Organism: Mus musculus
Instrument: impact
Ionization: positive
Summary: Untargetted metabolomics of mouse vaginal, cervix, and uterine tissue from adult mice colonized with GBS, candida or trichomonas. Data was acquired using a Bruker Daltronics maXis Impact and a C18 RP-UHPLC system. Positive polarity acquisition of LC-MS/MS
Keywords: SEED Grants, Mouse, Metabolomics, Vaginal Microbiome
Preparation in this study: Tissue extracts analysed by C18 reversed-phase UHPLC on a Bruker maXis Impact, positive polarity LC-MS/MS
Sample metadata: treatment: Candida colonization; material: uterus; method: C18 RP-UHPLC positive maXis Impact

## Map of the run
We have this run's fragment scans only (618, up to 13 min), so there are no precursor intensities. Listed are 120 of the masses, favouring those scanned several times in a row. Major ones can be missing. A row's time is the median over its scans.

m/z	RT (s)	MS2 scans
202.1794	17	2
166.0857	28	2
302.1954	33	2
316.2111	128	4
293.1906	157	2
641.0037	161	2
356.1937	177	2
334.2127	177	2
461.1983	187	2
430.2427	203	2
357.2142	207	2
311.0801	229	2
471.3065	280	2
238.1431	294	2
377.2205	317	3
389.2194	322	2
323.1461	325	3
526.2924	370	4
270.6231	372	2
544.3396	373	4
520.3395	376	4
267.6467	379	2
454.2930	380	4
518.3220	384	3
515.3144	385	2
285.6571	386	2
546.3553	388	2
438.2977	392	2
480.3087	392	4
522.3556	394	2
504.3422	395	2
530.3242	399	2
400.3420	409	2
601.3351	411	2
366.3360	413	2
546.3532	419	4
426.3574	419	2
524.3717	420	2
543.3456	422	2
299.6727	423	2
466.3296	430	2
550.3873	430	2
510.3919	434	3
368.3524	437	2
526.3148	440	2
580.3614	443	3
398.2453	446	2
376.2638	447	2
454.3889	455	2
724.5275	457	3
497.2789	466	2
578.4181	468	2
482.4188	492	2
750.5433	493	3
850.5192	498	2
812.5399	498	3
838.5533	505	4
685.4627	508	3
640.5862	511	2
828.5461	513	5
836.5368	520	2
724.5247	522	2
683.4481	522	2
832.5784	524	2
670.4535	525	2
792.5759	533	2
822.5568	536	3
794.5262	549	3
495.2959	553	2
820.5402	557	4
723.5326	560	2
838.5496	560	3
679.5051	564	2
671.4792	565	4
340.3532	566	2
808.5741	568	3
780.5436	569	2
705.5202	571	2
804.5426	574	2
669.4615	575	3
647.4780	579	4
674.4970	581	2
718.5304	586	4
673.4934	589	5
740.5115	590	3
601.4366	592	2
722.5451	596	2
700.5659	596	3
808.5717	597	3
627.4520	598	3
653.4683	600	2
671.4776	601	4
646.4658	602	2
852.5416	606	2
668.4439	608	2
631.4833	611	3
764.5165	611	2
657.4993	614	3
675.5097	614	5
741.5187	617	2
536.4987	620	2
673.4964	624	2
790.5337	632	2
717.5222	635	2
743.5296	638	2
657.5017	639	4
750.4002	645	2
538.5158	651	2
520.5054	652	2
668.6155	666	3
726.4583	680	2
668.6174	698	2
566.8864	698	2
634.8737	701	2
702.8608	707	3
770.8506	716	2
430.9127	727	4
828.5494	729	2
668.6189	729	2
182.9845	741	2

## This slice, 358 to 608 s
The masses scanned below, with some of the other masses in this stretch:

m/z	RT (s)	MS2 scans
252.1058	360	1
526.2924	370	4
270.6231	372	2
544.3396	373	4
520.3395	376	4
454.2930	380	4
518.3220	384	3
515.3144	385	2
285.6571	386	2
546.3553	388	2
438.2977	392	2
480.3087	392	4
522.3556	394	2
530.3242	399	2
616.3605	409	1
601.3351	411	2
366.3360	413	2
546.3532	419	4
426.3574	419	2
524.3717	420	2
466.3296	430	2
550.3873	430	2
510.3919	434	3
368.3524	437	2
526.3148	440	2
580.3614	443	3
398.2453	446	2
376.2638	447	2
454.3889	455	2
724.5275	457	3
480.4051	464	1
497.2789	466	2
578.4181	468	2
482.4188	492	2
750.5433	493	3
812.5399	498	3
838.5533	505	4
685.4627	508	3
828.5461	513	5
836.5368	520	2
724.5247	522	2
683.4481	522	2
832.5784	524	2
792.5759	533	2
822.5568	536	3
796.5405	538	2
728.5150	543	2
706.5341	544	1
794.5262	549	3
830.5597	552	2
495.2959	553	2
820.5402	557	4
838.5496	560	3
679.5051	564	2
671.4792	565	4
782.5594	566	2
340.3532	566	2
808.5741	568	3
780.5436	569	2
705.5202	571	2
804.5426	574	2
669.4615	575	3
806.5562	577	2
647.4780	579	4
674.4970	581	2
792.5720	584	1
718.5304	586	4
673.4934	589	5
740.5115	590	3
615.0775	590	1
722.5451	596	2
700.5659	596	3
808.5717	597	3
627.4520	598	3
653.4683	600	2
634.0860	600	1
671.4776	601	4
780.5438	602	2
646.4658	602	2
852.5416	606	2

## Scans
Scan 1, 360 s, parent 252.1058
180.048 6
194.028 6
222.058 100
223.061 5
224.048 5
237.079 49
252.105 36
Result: Best ion formula, uncertain: C13H18NO2S+. (p = 0.50).
Fragment ions: 180.048 C9H10NOS+ (C4H8O lost); 194.028 C9H8NO2S+ (C4H10 lost); 222.058 C11H12NO2S+ (C2H6 lost); 252.105 C13H18NO2S+ precursor

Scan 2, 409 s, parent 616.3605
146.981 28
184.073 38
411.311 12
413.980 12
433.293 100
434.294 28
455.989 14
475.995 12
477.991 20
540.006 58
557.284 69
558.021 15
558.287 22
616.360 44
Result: Tentatively the lipid PC 21:1;O (C29H56NO9P, [M+Na]+). (p = 0.60).
Fragment ions: 146.981 C2H5NaO4P+; 411.311 C24H43O5+; 557.284 C26H47NaO9P+ (C3H9N lost); 616.360 C29H56NNaO9P+ precursor

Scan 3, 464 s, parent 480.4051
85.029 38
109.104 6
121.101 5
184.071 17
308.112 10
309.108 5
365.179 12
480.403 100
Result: Fragments with one fitting formula: 121.101 C9H13+, 85.029 C4H5O2+. No formula scored well. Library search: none.

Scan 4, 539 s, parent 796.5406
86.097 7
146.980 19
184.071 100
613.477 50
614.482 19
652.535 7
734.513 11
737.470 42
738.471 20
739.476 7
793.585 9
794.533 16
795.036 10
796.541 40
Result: Neutral losses: C3H9N to 737.470. Fragments with one fitting formula: 86.097 C5H12N+. No formula scored well. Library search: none.

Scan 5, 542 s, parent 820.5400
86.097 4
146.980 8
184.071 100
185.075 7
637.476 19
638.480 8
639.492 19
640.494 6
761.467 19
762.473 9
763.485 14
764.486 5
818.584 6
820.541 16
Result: Best ion formula, uncertain: C44H80NNaO9P+. (p = 0.87). Likely class: Glycerophospholipids. This scan alone may not settle the call.
Fragment ions: 86.097 C5H12N+; 761.467 C41H71NaO9P+ (C3H9N lost); 763.485 C41H73NaO9P+ (C3H7N lost); 820.541 C44H80NNaO9P+ precursor

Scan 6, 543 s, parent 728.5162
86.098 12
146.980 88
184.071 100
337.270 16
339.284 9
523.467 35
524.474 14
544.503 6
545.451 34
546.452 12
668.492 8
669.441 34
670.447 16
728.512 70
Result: Neutral losses: C3H9N to 669.441. No formula scored well. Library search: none. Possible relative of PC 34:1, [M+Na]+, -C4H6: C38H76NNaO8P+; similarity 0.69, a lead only.

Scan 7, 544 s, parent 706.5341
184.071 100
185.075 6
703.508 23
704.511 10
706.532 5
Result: PC 30:0, C38H76NO8P, [M+H]+; phosphatidylcholine by its class-specific fragments. Only the total of carbons and double bonds is known.

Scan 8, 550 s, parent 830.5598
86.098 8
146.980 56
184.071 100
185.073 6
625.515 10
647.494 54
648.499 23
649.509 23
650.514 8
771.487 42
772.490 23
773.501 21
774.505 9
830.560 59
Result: Best ion formula, uncertain: C46H82NNaO8P+. (p = 0.88). Likely class: Glycerophospholipids. This scan alone may not settle the call.
Fragment ions: 146.980 C2H5NaO4P+; 772.490 C42H72NNaO8P+ (C4H10 lost); 773.501 C42H73NNaO8P+•; 830.560 C46H82NNaO8P+ precursor

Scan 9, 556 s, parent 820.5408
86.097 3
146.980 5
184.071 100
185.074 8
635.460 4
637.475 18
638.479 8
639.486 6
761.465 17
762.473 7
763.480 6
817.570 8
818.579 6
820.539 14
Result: Best ion formula, uncertain: C44H80NNaO9P+. (p = 0.86). Likely class: Glycerophospholipids. This scan alone may not settle the call.
Fragment ions: 762.473 C40H70NNaO9P+ (C4H10 lost); 820.539 C44H80NNaO9P+ precursor

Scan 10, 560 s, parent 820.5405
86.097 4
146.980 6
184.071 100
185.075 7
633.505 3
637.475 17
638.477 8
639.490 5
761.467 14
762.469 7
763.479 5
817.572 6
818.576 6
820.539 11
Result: Composition C44H80NNaO9P+; not identified further. (p = 0.90). Likely class: Glycerophospholipids. This scan alone may not settle the call.
Fragment ions: 86.097 C5H12N+; 761.467 C41H71NaO9P+ (C3H9N lost); 762.469 C40H70NNaO9P+ (C4H10 lost); 820.539 C44H80NNaO9P+ precursor

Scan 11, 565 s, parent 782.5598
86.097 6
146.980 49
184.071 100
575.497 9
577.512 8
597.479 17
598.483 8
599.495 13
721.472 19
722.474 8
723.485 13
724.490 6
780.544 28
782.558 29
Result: Neutral losses: C3H9N to 723.485. Fragments with one fitting formula: 86.097 C5H12N+. No formula scored well. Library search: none.

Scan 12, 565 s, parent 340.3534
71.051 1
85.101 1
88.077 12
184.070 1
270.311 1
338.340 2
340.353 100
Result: Fragments with one fitting formula: 88.077 C4H10NO+, 85.101 C6H13+. No formula scored well. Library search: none.

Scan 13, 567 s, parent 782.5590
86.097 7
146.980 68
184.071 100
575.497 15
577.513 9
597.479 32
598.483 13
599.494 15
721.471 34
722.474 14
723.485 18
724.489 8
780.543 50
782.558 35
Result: Neutral losses: C3H9N to 723.485. Fragments with one fitting formula: 86.097 C5H12N+. No formula scored well. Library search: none.

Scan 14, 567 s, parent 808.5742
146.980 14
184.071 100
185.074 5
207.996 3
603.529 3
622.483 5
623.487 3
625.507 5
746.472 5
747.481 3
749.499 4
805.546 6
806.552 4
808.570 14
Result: Best ion formula, uncertain: C46H81NO8P+. The selected precursor is its M+2 isotope peak.

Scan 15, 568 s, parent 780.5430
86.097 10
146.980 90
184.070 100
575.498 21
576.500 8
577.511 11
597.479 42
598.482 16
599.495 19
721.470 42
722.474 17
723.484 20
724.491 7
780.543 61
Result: Neutral losses: C3H9N to 721.470. Fragments with one fitting formula: 86.097 C5H12N+. No formula scored well. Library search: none.

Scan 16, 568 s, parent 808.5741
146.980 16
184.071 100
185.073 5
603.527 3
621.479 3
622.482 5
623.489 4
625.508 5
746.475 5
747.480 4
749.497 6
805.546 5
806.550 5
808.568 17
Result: Best ion formula, uncertain: C46H81NO8P+. The selected precursor is its M+2 isotope peak.

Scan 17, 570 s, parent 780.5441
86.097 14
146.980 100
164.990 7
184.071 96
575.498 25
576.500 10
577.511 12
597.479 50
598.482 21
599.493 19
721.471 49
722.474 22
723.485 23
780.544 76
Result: Neutral losses: C3H9N to 721.471. Fragments with one fitting formula: 86.097 C5H12N+. No formula scored well. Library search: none.

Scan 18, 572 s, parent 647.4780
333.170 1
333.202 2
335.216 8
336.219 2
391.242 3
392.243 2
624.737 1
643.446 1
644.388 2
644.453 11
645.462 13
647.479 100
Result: Formula candidates: C34H68N2O7P+, score 0.09. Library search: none.

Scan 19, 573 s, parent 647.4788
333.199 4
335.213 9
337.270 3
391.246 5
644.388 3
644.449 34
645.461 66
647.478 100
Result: Formula candidates: C34H68N2O7P+, score 0.08. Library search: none.

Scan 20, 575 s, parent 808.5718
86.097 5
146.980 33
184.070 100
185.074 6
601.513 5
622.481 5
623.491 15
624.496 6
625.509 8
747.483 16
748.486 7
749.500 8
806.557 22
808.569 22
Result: Best ion formula, uncertain: C46H81NO8P+. The selected precursor is its M+2 isotope peak.

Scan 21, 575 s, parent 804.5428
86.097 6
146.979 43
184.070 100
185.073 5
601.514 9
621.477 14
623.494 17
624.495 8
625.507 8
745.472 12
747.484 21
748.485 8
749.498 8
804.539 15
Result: Neutral losses: C3H9N to 745.472. Fragments with one fitting formula: 86.097 C5H12N+. No formula scored well. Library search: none.

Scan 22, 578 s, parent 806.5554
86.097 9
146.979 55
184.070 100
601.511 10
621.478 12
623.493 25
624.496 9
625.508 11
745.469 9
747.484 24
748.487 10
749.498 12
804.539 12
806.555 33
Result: Neutral losses: C3H9N to 747.484. Fragments with one fitting formula: 86.097 C5H12N+. No formula scored well. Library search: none.

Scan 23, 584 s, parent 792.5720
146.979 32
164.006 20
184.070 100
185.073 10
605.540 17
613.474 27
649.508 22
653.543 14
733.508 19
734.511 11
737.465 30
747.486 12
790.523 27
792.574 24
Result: Best ion formula, uncertain: C42H83NO10P+.

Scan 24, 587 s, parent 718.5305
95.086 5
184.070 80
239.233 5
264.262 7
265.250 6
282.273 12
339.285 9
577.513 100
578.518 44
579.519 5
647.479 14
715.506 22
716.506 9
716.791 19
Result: Neutral losses: C2H8NO4P to 577.513. Fragments with one fitting formula: 95.086 C7H11+. No formula scored well. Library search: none.

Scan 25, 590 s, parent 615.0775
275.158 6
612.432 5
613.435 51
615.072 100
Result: Best ion formula, uncertain: C29H25Cl2N2O7S+.

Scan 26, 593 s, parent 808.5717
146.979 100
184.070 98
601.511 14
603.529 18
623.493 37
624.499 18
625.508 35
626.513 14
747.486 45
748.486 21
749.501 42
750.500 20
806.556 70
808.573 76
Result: Neutral losses: C3H9N to 749.501. No formula scored well. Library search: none.

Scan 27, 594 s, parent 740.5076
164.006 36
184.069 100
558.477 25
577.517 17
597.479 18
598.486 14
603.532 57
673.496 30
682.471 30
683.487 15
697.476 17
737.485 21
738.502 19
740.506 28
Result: No formula scored well. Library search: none.

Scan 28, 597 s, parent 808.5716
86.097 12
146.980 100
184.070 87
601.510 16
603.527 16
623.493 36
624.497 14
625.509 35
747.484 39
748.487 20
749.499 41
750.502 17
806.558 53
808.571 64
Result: Neutral losses: C3H9N to 749.499. Fragments with one fitting formula: 86.097 C5H12N+. No formula scored well. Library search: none.

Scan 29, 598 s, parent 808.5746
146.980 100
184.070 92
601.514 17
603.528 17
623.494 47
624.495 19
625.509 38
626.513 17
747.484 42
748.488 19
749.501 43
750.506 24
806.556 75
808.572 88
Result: Best ion formula, uncertain: C46H81NO8P+. The selected precursor is its M+2 isotope peak.

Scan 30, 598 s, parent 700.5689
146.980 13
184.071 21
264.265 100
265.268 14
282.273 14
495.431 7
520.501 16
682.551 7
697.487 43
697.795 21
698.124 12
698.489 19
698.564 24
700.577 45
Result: Composition C40H78NO8+; not identified further. Much of the strong signal is not assigned to this ion.

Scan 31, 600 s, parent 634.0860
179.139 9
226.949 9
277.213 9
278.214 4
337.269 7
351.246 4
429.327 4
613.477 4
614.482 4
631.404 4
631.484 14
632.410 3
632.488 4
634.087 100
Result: Likely inorganic or metal-containing ion. This scan alone may not settle the call. (p = 0.78)

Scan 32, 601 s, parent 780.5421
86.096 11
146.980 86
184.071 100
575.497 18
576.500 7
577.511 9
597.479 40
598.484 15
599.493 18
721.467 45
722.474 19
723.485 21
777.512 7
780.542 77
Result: Neutral losses: C3H9N to 721.467. Fragments with one fitting formula: 86.096 C5H12N+. No formula scored well. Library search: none.

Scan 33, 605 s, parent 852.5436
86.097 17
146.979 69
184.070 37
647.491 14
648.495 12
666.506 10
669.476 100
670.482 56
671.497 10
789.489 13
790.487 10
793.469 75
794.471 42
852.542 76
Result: Neutral losses: C3H9N to 793.469. Fragments with one fitting formula: 86.097 C5H12N+. No formula scored well. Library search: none.

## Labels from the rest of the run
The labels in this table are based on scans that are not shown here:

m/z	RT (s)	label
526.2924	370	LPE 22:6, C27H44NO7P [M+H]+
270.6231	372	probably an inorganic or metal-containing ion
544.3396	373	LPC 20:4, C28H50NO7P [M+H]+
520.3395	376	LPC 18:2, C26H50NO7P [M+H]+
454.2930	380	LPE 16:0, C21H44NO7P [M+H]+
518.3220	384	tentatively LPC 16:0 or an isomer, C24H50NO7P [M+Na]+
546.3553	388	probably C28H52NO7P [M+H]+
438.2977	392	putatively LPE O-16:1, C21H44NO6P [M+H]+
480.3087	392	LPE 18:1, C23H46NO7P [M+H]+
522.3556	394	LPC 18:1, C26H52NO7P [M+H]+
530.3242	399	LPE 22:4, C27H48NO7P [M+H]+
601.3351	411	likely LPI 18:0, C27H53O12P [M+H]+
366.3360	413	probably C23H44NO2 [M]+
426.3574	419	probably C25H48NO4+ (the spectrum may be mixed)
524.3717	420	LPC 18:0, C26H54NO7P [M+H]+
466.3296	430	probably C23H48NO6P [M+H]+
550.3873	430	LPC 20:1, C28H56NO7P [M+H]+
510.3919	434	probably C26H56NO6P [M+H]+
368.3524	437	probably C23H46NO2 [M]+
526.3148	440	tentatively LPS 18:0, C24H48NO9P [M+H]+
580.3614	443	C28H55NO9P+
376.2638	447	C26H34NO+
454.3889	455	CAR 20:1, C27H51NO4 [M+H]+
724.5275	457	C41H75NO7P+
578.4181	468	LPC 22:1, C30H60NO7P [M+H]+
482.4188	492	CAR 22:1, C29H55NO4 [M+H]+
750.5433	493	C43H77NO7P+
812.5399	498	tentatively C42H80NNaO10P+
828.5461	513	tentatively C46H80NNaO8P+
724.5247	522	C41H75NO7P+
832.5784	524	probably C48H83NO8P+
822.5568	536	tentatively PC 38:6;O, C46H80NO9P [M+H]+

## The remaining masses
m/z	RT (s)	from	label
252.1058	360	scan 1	tentatively C13H18NO2S+
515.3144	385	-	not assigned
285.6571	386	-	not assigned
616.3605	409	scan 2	tentatively PC 21:1;O, C29H56NO9P [M+Na]+
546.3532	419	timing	probably [M+Na]+ of the molecule that gives 524.3717 (LPC 18:0)
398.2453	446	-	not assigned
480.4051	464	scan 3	not assigned
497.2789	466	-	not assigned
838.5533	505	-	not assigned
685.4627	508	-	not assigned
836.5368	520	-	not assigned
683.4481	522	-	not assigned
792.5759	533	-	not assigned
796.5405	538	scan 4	not assigned
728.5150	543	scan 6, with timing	probably [M+Na]+ of the molecule that gives 706.5341 (PC 30:0)
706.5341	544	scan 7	PC 30:0, C38H76NO8P [M+H]+
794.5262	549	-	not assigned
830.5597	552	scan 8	tentatively C46H82NNaO8P+
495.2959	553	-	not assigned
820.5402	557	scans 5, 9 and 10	tentatively C44H80NNaO9P+
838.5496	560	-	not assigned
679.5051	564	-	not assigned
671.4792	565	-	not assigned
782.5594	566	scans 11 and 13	not assigned
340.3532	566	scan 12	not assigned
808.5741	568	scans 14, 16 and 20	perhaps an isotope peak of C46H81NO8P+
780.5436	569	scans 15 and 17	not assigned
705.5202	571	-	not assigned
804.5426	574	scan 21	not assigned
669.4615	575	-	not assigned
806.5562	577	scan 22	not assigned
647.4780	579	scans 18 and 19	not assigned
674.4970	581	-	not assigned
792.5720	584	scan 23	tentatively C42H83NO10P+
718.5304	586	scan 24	not assigned
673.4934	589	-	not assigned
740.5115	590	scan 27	not assigned
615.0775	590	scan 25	tentatively C29H25Cl2N2O7S+
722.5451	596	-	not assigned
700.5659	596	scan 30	probably C40H78NO8+ (the spectrum may be mixed)
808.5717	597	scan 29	perhaps an isotope peak of C46H81NO8P+
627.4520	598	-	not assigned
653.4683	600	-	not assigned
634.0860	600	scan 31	probably an inorganic or metal-containing ion
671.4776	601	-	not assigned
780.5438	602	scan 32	not assigned
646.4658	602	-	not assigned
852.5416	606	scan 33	not assigned

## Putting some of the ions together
- At 420 s, 2 masses probably come from one molecule, LPC 18:0 (C26H54NO7P): 524.3717 [M+H]+ and 546.3532 [M+Na]+.
- At 544 s, 2 masses probably come from one molecule, PC 30:0 (C38H76NO8P): 706.5341 [M+H]+ and 728.5150 [M+Na]+.